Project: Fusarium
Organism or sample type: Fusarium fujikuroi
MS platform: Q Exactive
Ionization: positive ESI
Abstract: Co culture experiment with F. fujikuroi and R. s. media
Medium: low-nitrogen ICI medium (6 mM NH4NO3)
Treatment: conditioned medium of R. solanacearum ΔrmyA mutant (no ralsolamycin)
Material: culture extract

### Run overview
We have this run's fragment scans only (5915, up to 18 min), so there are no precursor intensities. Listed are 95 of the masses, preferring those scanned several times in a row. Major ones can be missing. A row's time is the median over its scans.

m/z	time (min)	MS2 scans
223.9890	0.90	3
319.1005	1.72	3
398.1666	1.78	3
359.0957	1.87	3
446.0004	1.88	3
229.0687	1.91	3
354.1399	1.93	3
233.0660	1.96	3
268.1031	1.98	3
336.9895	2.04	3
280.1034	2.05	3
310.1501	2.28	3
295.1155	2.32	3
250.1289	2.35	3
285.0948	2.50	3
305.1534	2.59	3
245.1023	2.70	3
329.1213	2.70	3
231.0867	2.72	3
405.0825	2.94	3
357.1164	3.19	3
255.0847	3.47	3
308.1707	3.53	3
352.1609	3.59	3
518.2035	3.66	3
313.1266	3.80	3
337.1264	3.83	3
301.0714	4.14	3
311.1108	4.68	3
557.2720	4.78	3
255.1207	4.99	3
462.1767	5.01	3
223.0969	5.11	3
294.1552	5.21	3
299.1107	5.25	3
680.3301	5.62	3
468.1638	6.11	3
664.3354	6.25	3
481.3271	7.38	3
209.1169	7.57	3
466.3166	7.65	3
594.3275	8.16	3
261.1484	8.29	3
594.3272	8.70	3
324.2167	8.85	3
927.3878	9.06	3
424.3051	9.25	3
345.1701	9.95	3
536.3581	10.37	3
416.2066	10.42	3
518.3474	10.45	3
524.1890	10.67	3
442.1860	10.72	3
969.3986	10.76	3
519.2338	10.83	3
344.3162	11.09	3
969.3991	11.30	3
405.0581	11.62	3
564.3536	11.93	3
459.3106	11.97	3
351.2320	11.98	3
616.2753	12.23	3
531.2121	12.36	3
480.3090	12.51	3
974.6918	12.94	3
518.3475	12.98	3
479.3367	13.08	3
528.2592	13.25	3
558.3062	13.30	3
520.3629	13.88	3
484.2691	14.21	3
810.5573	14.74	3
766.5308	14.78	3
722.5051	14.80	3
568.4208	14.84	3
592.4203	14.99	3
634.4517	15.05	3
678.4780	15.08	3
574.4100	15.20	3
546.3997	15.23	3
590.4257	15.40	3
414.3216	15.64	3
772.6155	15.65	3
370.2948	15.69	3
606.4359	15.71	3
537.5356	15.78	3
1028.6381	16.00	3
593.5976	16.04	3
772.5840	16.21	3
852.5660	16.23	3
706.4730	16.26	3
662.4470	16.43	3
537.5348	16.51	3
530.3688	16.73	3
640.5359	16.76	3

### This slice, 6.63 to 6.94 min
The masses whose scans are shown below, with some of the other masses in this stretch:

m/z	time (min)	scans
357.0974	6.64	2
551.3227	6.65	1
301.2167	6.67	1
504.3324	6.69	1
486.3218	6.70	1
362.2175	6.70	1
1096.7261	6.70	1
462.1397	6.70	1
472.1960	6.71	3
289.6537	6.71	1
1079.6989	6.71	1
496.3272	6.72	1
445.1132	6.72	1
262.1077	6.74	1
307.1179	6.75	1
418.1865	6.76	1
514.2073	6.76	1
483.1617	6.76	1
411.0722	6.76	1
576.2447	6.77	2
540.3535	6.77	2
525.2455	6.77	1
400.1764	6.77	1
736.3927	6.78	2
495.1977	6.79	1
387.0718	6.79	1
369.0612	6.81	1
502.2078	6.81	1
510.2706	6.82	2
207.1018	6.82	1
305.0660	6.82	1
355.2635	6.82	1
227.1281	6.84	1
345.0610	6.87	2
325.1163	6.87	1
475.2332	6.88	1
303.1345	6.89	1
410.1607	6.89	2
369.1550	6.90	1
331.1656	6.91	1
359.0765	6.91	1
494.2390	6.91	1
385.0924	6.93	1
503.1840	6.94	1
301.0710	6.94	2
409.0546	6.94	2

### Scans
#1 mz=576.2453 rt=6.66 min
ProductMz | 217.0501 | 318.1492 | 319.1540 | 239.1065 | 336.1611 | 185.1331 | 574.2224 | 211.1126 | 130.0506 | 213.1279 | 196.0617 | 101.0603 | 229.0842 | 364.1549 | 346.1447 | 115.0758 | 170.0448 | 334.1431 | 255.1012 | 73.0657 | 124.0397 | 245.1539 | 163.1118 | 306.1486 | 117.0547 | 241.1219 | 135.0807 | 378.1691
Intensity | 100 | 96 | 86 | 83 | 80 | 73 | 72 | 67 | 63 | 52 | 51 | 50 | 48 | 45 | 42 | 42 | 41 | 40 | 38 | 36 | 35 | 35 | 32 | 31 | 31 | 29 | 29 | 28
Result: By mass alone: 135.0807 C9H11O+, 130.0506 C5H8NO3+, 124.0397 C6H6NO2+, 117.0547 C5H9O3+, 115.0758 C6H11O2+, 101.0603 C5H9O2+, 73.0657 C4H9O+. Formula: undetermined. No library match.

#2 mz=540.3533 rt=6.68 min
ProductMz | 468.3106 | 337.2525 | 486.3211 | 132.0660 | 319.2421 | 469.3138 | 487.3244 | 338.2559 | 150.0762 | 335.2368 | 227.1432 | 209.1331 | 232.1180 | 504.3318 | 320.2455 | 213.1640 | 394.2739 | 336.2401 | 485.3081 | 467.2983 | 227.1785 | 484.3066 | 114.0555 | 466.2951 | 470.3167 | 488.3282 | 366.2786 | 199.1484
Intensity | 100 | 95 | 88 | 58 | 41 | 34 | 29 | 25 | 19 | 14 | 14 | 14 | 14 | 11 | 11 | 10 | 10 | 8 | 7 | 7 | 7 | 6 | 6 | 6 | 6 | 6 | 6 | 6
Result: C29H50NO8+; most likely C29H49NO8 as [M+H]+. No structure assigned. (p = 0.90). Class: Steroids and steroid derivatives.
Chance of each structure for C29H49NO8 [M+H]+: CC(CCC(=O)NCC(=O)OCC(O)CO)C1CCC2C3C(O)CC4CC(O)CCC4(C)C3CC(O)C12C (in silico) (21%); none of these (79%)
Assigned peaks: 504.3318 C29H46NO6+ loss of 2 H2O; 394.2739 C26H36NO2+; 336.2401 C16H34NO6+; 232.1180 C10H18NO5+; 227.1432 C16H19O+; 213.1640 C16H21+; 209.1331 C16H17+; 199.1484 C15H19+; 150.0762 C5H12NO4+; 132.0660 C5H10NO3+; 114.0555 C5H8NO2+

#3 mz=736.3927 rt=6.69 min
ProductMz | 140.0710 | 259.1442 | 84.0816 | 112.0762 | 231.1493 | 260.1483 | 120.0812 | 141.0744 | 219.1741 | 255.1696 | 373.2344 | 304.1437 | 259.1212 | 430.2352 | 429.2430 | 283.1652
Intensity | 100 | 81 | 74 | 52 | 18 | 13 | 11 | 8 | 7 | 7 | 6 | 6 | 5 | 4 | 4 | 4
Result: By mass alone: 140.0710 C7H10NO2+, 120.0812 C8H10N+, 112.0762 C6H10NO+, 84.0816 C5H10N+. Formula: undetermined. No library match.

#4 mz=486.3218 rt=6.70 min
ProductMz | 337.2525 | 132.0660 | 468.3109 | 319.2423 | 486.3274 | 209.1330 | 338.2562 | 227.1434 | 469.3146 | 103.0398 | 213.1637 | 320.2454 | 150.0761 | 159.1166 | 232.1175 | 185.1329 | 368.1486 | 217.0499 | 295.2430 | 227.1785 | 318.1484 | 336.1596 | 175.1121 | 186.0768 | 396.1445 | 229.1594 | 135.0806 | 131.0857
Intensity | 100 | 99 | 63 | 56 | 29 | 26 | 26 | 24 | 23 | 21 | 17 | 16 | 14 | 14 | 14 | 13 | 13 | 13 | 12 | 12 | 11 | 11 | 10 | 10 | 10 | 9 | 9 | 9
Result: Tentative composition C29H44NO5+. (p = 0.76).
Assigned peaks: 486.3274 C29H44NO5+ precursor; 468.3109 C29H42NO4+ loss of H2O; 337.2525 C24H33O+; 319.2423 C24H31+; 318.1484 C18H22O5+•; 295.2430 C22H31+; 229.1594 C16H21O+; 227.1434 C16H19O+; 217.0499 C12H9O4+; 213.1637 C16H21+; 209.1330 C16H17+; 186.0768 C8H12NO4+; 185.1329 C14H17+; 175.1121 C12H15O+; 159.1166 C12H15+; 150.0761 C5H12NO4+; 135.0806 C9H11O+; 132.0660 C5H10NO3+; 131.0857 C10H11+; 103.0398 C4H7O3+

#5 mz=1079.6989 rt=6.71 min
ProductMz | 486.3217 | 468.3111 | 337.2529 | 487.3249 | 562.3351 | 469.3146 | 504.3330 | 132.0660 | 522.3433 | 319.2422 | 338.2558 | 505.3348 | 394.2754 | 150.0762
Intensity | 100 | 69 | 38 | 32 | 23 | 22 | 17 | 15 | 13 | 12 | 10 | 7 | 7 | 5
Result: Elutes with scan 2, and the two masses fit one molecule, C29H49NO8, as [M+H]+ there and [2M+H]+ here. So this ion is probably C58H99N2O16+.
Chance of each structure for C29H49NO8 [2M+H]+: CC(CCC(=O)NCC(=O)OCC(O)CO)C1CCC2C3C(O)CC4CC(O)CCC4(C)C3CC(O)C12C (in silico) (10%); none of these (90%)
Assigned peaks: 504.3330 C29H46NO6+; 486.3217 C29H44NO5+; 468.3111 C29H42NO4+; 394.2754 C26H36NO2+; 337.2529 C24H33O+; 319.2422 C24H31+; 150.0762 C5H12NO4+; 132.0660 C5H10NO3+

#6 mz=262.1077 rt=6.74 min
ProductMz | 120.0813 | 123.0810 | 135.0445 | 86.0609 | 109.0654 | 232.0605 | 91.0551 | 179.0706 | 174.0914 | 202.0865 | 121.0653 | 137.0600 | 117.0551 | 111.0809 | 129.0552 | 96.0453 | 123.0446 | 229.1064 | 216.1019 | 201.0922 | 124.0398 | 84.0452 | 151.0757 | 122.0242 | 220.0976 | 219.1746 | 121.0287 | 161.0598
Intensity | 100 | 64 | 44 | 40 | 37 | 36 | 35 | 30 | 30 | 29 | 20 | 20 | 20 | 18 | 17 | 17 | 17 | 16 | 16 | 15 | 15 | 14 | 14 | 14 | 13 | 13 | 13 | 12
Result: Tentative composition C14H16NO4+. (p = 0.77).
Assigned peaks: 232.0605 C12H10NO4+ loss of C2H6; 220.0976 C12H14NO3+ loss of C2H2O; 216.1019 C13H14NO2+ loss of CH2O2; 202.0865 C12H12NO2+ loss of C2H4O2; 201.0922 C13H13O2+ loss of CH3NO2; 179.0706 C10H11O3+ loss of C4H5NO; 174.0914 C11H12NO+ loss of C3H4O3; 161.0598 C10H9O2+; 151.0757 C9H11O2+; 137.0600 C8H9O2+; 135.0445 C8H7O2+; 129.0552 C6H9O3+; 124.0398 C6H6NO2+; 123.0810 C8H11O+; 123.0446 C7H7O2+; 122.0242 C6H4NO2+; 121.0653 C8H9O+; 121.0287 C7H5O2+; 120.0813 C8H10N+; 117.0551 C5H9O3+; 111.0809 C7H11O+; 109.0654 C7H9O+; 96.0453 C5H6NO+; 91.0551 C7H7+; 86.0609 C4H8NO+; 84.0452 C4H6NO+

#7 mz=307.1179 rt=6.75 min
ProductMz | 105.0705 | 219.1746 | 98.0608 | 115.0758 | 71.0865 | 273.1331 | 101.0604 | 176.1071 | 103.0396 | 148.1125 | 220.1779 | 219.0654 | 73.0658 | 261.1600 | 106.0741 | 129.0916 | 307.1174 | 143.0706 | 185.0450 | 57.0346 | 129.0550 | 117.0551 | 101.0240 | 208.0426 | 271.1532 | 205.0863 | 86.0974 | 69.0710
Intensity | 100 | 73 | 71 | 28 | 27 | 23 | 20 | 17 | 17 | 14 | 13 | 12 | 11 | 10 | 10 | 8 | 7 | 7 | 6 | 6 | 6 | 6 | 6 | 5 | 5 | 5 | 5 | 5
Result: By mass alone: 148.1125 C10H14N+, 143.0706 C7H11O3+, 129.0916 C7H13O2+, 129.0550 C6H9O3+, 117.0551 C5H9O3+, 115.0758 C6H11O2+, 105.0705 C8H9+, 103.0396 C4H7O3+, 101.0604 C5H9O2+, 101.0240 C4H5O3+, 98.0608 C5H8NO+, 73.0658 C4H9O+. Formula: undetermined. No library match.

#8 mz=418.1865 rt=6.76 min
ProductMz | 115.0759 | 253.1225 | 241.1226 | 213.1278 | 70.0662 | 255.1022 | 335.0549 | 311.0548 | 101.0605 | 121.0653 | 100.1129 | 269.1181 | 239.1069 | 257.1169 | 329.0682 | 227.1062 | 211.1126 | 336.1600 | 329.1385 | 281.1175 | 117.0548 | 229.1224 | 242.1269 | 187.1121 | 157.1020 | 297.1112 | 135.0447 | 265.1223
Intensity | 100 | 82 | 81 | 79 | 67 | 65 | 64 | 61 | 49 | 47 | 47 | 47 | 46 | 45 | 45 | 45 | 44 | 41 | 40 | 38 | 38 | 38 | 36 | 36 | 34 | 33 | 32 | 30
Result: Tentative composition C22H28NO7+. (p = 0.58).
Assigned peaks: 336.1600 C21H22NO3+; 329.1385 C19H21O5+ loss of C3H7NO2; 281.1175 C18H17O3+; 269.1181 C17H17O3+; 265.1223 C18H17O2+; 255.1022 C16H15O3+; 253.1225 C17H17O2+; 241.1226 C16H17O2+; 239.1069 C16H15O2+; 229.1224 C15H17O2+; 213.1278 C15H17O+; 211.1126 C15H15O+; 187.1121 C13H15O+; 157.1020 C12H13+; 135.0447 C8H7O2+; 121.0653 C8H9O+; 117.0548 C5H9O3+; 115.0759 C6H11O2+; 101.0605 C5H9O2+; 100.1129 C6H14N+; 70.0662 C4H8N+

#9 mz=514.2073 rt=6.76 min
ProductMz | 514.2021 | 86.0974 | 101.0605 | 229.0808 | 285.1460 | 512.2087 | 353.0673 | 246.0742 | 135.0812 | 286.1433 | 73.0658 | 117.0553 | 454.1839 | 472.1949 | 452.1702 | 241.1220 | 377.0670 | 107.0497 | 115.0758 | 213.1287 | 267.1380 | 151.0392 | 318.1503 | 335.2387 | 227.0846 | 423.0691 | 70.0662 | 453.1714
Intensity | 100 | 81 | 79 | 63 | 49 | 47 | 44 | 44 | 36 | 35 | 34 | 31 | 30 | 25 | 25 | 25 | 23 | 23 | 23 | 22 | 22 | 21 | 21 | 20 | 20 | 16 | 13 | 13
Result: By mass alone: 135.0812 C9H11O+, 117.0553 C5H9O3+, 115.0758 C6H11O2+, 107.0497 C7H7O+, 101.0605 C5H9O2+, 86.0974 C5H12N+, 73.0658 C4H9O+. Formula: undetermined. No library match.

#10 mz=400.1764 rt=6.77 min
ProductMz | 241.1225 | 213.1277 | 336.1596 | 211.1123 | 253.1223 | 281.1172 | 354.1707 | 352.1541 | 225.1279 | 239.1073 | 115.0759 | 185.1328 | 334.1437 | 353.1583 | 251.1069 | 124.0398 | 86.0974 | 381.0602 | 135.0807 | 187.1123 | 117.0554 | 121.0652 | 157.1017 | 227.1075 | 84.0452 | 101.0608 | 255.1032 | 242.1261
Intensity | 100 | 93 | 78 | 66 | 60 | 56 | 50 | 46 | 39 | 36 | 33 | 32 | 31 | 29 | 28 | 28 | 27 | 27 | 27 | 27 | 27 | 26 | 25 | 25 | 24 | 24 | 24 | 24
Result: C22H26NO6+; most likely C22H25NO6 as [M+H]+. No structure assigned. (p = 0.74).
Assigned peaks: 354.1707 C21H24NO4+ loss of CH2O2; 352.1541 C21H22NO4+ loss of CH4O2; 336.1596 C21H22NO3+ loss of CH2O2 + H2O; 334.1437 C21H20NO3+; 281.1172 C18H17O3+; 255.1032 C16H15O3+; 253.1223 C17H17O2+; 251.1069 C17H15O2+; 241.1225 C16H17O2+; 239.1073 C16H15O2+; 227.1075 C15H15O2+; 225.1279 C16H17O+; 213.1277 C15H17O+; 211.1123 C15H15O+; 187.1123 C13H15O+; 185.1328 C14H17+; 157.1017 C12H13+; 135.0807 C9H11O+; 124.0398 C6H6NO2+; 121.0652 C8H9O+; 117.0554 C5H9O3+; 115.0759 C6H11O2+; 101.0608 C5H9O2+; 86.0974 C5H12N+; 84.0452 C4H6NO+

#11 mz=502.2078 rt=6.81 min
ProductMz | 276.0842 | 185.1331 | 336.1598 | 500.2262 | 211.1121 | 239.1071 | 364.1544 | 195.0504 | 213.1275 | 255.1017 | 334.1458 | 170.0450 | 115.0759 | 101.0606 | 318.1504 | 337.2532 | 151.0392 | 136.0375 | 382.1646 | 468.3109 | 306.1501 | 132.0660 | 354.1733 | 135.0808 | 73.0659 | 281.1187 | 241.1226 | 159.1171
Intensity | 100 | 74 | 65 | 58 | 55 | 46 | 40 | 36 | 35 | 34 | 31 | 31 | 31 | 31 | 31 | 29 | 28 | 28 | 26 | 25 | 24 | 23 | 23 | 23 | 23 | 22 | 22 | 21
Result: C26H32NO9+; most likely C26H31NO9 as [M+H]+. No structure assigned. (p = 0.77).
Assigned peaks: 382.1646 C19H26O8+•; 364.1544 C22H22NO4+; 336.1598 C21H22NO3+; 334.1458 C21H20NO3+; 318.1504 C21H20NO2+; 306.1501 C20H20NO2+; 281.1187 C18H17O3+; 276.0842 C11H16O8+•; 255.1017 C16H15O3+; 241.1226 C16H17O2+; 239.1071 C16H15O2+; 213.1275 C15H17O+; 211.1121 C15H15O+; 195.0504 C6H11O7+; 185.1331 C14H17+; 170.0450 C7H8NO4+; 159.1171 C12H15+; 151.0392 C8H7O3+; 135.0808 C9H11O+; 132.0660 C5H10NO3+; 115.0759 C6H11O2+; 101.0606 C5H9O2+; 73.0659 C4H9O+

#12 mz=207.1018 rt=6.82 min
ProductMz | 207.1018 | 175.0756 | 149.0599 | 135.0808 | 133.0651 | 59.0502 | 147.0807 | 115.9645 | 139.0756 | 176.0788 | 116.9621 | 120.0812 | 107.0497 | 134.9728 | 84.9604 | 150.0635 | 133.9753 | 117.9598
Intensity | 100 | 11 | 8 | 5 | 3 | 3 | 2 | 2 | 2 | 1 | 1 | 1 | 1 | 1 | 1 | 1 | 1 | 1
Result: Tentative composition C12H15O3+. (p = 0.78).
Assigned peaks: 207.1018 C12H15O3+ precursor; 175.0756 C11H11O2+ loss of CH4O; 149.0599 C9H9O2+ loss of C3H6O; 147.0807 C10H11O+ loss of C2H4O2; 139.0756 C8H11O2+ loss of C4H4O; 135.0808 C9H11O+ loss of C3H4O2; 133.0651 C9H9O+ loss of C3H6O2; 107.0497 C7H7O+; 59.0502 C3H7O+

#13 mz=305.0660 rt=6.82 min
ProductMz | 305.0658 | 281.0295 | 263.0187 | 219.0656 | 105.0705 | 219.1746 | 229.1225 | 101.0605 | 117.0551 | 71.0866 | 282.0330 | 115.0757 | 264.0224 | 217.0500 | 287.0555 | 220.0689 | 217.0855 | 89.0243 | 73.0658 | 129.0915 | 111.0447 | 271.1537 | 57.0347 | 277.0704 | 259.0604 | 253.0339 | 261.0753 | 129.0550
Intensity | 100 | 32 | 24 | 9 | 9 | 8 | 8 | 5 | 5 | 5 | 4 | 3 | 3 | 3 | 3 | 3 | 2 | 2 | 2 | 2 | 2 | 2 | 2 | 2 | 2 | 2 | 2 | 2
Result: Losses from the precursor: C3H2O3 to 219.0656. By mass alone: 117.0551 C5H9O3+, 111.0447 C6H7O2+, 105.0705 C8H9+, 101.0605 C5H9O2+, 89.0243 C3H5O3+. Formula: undetermined. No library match.

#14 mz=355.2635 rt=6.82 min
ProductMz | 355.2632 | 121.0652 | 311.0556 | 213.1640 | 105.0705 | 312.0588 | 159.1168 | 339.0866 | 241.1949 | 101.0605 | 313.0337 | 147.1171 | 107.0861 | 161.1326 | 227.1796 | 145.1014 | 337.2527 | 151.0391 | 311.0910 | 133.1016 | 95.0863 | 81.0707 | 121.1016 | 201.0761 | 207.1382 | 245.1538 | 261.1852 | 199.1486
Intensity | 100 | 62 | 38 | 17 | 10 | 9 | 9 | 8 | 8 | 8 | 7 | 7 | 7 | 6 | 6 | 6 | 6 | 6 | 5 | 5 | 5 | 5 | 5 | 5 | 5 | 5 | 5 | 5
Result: C24H35O2+; most likely C24H38O4 as [M+H-2H2O]+. No structure assigned. (p = 0.78).
Assigned peaks: 355.2632 C24H35O2+ precursor; 337.2527 C24H33O+ loss of H2O; 261.1852 C17H25O2+ loss of C7H10; 245.1538 C16H21O2+; 241.1949 C18H25+; 227.1796 C17H23+; 213.1640 C16H21+; 207.1382 C13H19O2+; 199.1486 C15H19+; 161.1326 C12H17+; 159.1168 C12H15+; 147.1171 C11H15+; 145.1014 C11H13+; 133.1016 C10H13+; 121.1016 C9H13+; 121.0652 C8H9O+; 107.0861 C8H11+; 105.0705 C8H9+; 101.0605 C5H9O2+; 95.0863 C7H11+; 81.0707 C6H9+

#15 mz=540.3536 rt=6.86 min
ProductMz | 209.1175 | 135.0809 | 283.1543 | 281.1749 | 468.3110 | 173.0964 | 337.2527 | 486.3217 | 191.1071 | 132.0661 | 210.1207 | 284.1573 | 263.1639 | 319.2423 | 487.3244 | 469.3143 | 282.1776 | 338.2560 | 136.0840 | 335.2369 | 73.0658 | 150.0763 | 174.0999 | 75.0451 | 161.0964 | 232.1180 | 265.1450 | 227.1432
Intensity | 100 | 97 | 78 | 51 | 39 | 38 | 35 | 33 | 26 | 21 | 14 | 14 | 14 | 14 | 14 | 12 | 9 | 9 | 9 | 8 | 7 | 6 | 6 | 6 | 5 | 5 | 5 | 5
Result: C29H50NO8+; most likely C29H49NO8 as [M+H]+. No structure assigned. A better scan would help confirm this. (p = 0.83).
Chance of each structure for C29H49NO8 [M+H]+: CC(CCC(=O)NCC(=O)OCC(O)CO)C1CCC2C3C(O)CC4CC(O)CCC4(C)C3CC(O)C12C (in silico) (17%); none of these (83%)
Assigned peaks: 486.3217 C29H44NO5+ loss of 3 H2O; 468.3110 C29H42NO4+; 283.1543 C15H23O5+; 281.1749 C16H25O4+; 265.1450 C15H21O4+; 232.1180 C10H18NO5+; 227.1432 C16H19O+; 209.1175 C12H17O3+; 191.1071 C12H15O2+; 173.0964 C12H13O+; 161.0964 C11H13O+; 150.0763 C5H12NO4+; 135.0809 C9H11O+; 132.0661 C5H10NO3+; 75.0451 C3H7O2+; 73.0658 C4H9O+

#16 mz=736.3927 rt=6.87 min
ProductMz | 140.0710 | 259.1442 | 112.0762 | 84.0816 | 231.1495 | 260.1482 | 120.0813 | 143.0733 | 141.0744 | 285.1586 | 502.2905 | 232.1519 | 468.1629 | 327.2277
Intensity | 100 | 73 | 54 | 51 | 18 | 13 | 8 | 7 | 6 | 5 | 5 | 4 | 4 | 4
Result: By mass alone: 140.0710 C7H10NO2+, 120.0813 C8H10N+, 112.0762 C6H10NO+, 84.0816 C5H10N+. Formula: undetermined. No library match.

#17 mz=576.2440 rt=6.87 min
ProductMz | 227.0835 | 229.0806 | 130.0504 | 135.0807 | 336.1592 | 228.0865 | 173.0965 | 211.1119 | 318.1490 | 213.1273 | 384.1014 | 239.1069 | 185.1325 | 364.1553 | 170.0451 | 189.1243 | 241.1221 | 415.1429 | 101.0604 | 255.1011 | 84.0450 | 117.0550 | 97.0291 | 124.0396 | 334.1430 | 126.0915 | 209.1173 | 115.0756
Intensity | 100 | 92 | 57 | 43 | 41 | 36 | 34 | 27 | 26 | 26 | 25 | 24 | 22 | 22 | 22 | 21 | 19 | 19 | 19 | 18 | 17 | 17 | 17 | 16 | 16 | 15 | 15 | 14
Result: By mass alone: 135.0807 C9H11O+, 130.0504 C5H8NO3+, 124.0396 C6H6NO2+, 117.0550 C5H9O3+, 115.0756 C6H11O2+, 101.0604 C5H9O2+, 97.0291 C5H5O2+, 84.0450 C4H6NO+. Formula: undetermined. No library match.

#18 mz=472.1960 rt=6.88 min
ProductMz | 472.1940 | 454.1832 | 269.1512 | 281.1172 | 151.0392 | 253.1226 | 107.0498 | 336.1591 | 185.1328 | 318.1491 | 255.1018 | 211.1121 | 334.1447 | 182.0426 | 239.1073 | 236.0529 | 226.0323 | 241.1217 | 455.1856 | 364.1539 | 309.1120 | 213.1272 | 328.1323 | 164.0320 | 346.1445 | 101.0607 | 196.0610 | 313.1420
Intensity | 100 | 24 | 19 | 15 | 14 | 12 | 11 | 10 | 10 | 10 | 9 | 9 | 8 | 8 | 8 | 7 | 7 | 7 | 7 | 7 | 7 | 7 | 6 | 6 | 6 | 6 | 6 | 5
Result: By mass alone: 107.0498 C7H7O+, 101.0607 C5H9O2+. Formula: undetermined. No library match.

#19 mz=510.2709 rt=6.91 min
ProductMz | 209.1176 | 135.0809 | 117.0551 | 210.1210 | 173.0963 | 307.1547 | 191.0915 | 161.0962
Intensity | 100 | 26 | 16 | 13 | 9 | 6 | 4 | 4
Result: C26H40NO9+; most likely C26H36O9 as [M+NH4]+. No structure assigned. (p = 0.76).
Assigned peaks: 307.1547 C17H23O5+; 209.1176 C12H17O3+; 191.0915 C8H15O5+; 173.0963 C12H13O+; 161.0962 C11H13O+; 135.0809 C9H11O+; 117.0551 C5H9O3+

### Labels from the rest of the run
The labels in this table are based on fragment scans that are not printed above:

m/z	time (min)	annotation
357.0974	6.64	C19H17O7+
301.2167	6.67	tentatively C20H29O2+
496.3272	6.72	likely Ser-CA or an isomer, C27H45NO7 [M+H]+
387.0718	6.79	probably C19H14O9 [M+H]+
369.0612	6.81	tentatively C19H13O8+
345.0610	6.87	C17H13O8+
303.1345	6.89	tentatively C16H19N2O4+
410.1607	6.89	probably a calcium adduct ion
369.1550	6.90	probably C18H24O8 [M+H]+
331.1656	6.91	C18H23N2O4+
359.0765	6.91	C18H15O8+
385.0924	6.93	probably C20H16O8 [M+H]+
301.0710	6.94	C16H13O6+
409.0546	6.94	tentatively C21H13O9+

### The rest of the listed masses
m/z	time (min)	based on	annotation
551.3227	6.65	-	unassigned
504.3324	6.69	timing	probably [M+H-2H2O]+ of the molecule that gives 540.3535 (C29H49NO8)
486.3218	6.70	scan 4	tentatively C29H44NO5+
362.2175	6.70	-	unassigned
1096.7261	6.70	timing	probably [2M+NH4]+ of the molecule that gives 540.3535 (C29H49NO8)
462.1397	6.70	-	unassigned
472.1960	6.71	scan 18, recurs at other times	unassigned (perhaps background, or a peak's tail)
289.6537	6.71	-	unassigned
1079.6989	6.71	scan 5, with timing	probably [2M+H]+ of the molecule that gives 540.3535 (C29H49NO8)
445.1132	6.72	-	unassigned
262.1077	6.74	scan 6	tentatively C14H16NO4+
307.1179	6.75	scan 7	unassigned
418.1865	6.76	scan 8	tentatively C22H28NO7+
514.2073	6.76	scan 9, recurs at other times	unassigned (perhaps background, or a peak's tail)
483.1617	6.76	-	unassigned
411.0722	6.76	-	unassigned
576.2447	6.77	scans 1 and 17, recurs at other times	unassigned (perhaps background, or a peak's tail)
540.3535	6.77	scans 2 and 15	probably C29H49NO8 [M+H]+
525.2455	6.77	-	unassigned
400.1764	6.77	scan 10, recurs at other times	probably C22H25NO6 [M+H]+ (perhaps background, or a peak's tail)
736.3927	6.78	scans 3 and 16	unassigned
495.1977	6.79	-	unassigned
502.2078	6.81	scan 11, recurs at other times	probably C26H31NO9 [M+H]+ (perhaps background, or a peak's tail)
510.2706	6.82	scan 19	probably C26H36O9 [M+NH4]+
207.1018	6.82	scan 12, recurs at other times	tentatively C12H15O3+ (perhaps background, or a peak's tail)
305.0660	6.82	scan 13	unassigned
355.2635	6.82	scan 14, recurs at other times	probably C24H38O4 [M+H-2H2O]+ (perhaps background, or a peak's tail)
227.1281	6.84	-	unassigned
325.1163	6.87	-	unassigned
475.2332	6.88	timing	probably [M+H-H2O]+ of the molecule that gives 510.2706 (C26H36O9)
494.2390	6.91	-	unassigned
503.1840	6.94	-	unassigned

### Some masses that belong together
- At 6.77 min, 4 masses probably come from one molecule, C29H49NO8: 540.3535 [M+H]+, 504.3324 [M+H-2H2O]+, 1079.6989 [2M+H]+ and 1096.7261 [2M+NH4]+.
- At 6.82 min, 2 masses probably come from one molecule, C26H36O9: 510.2706 [M+NH4]+ and 475.2332 [M+H-H2O]+.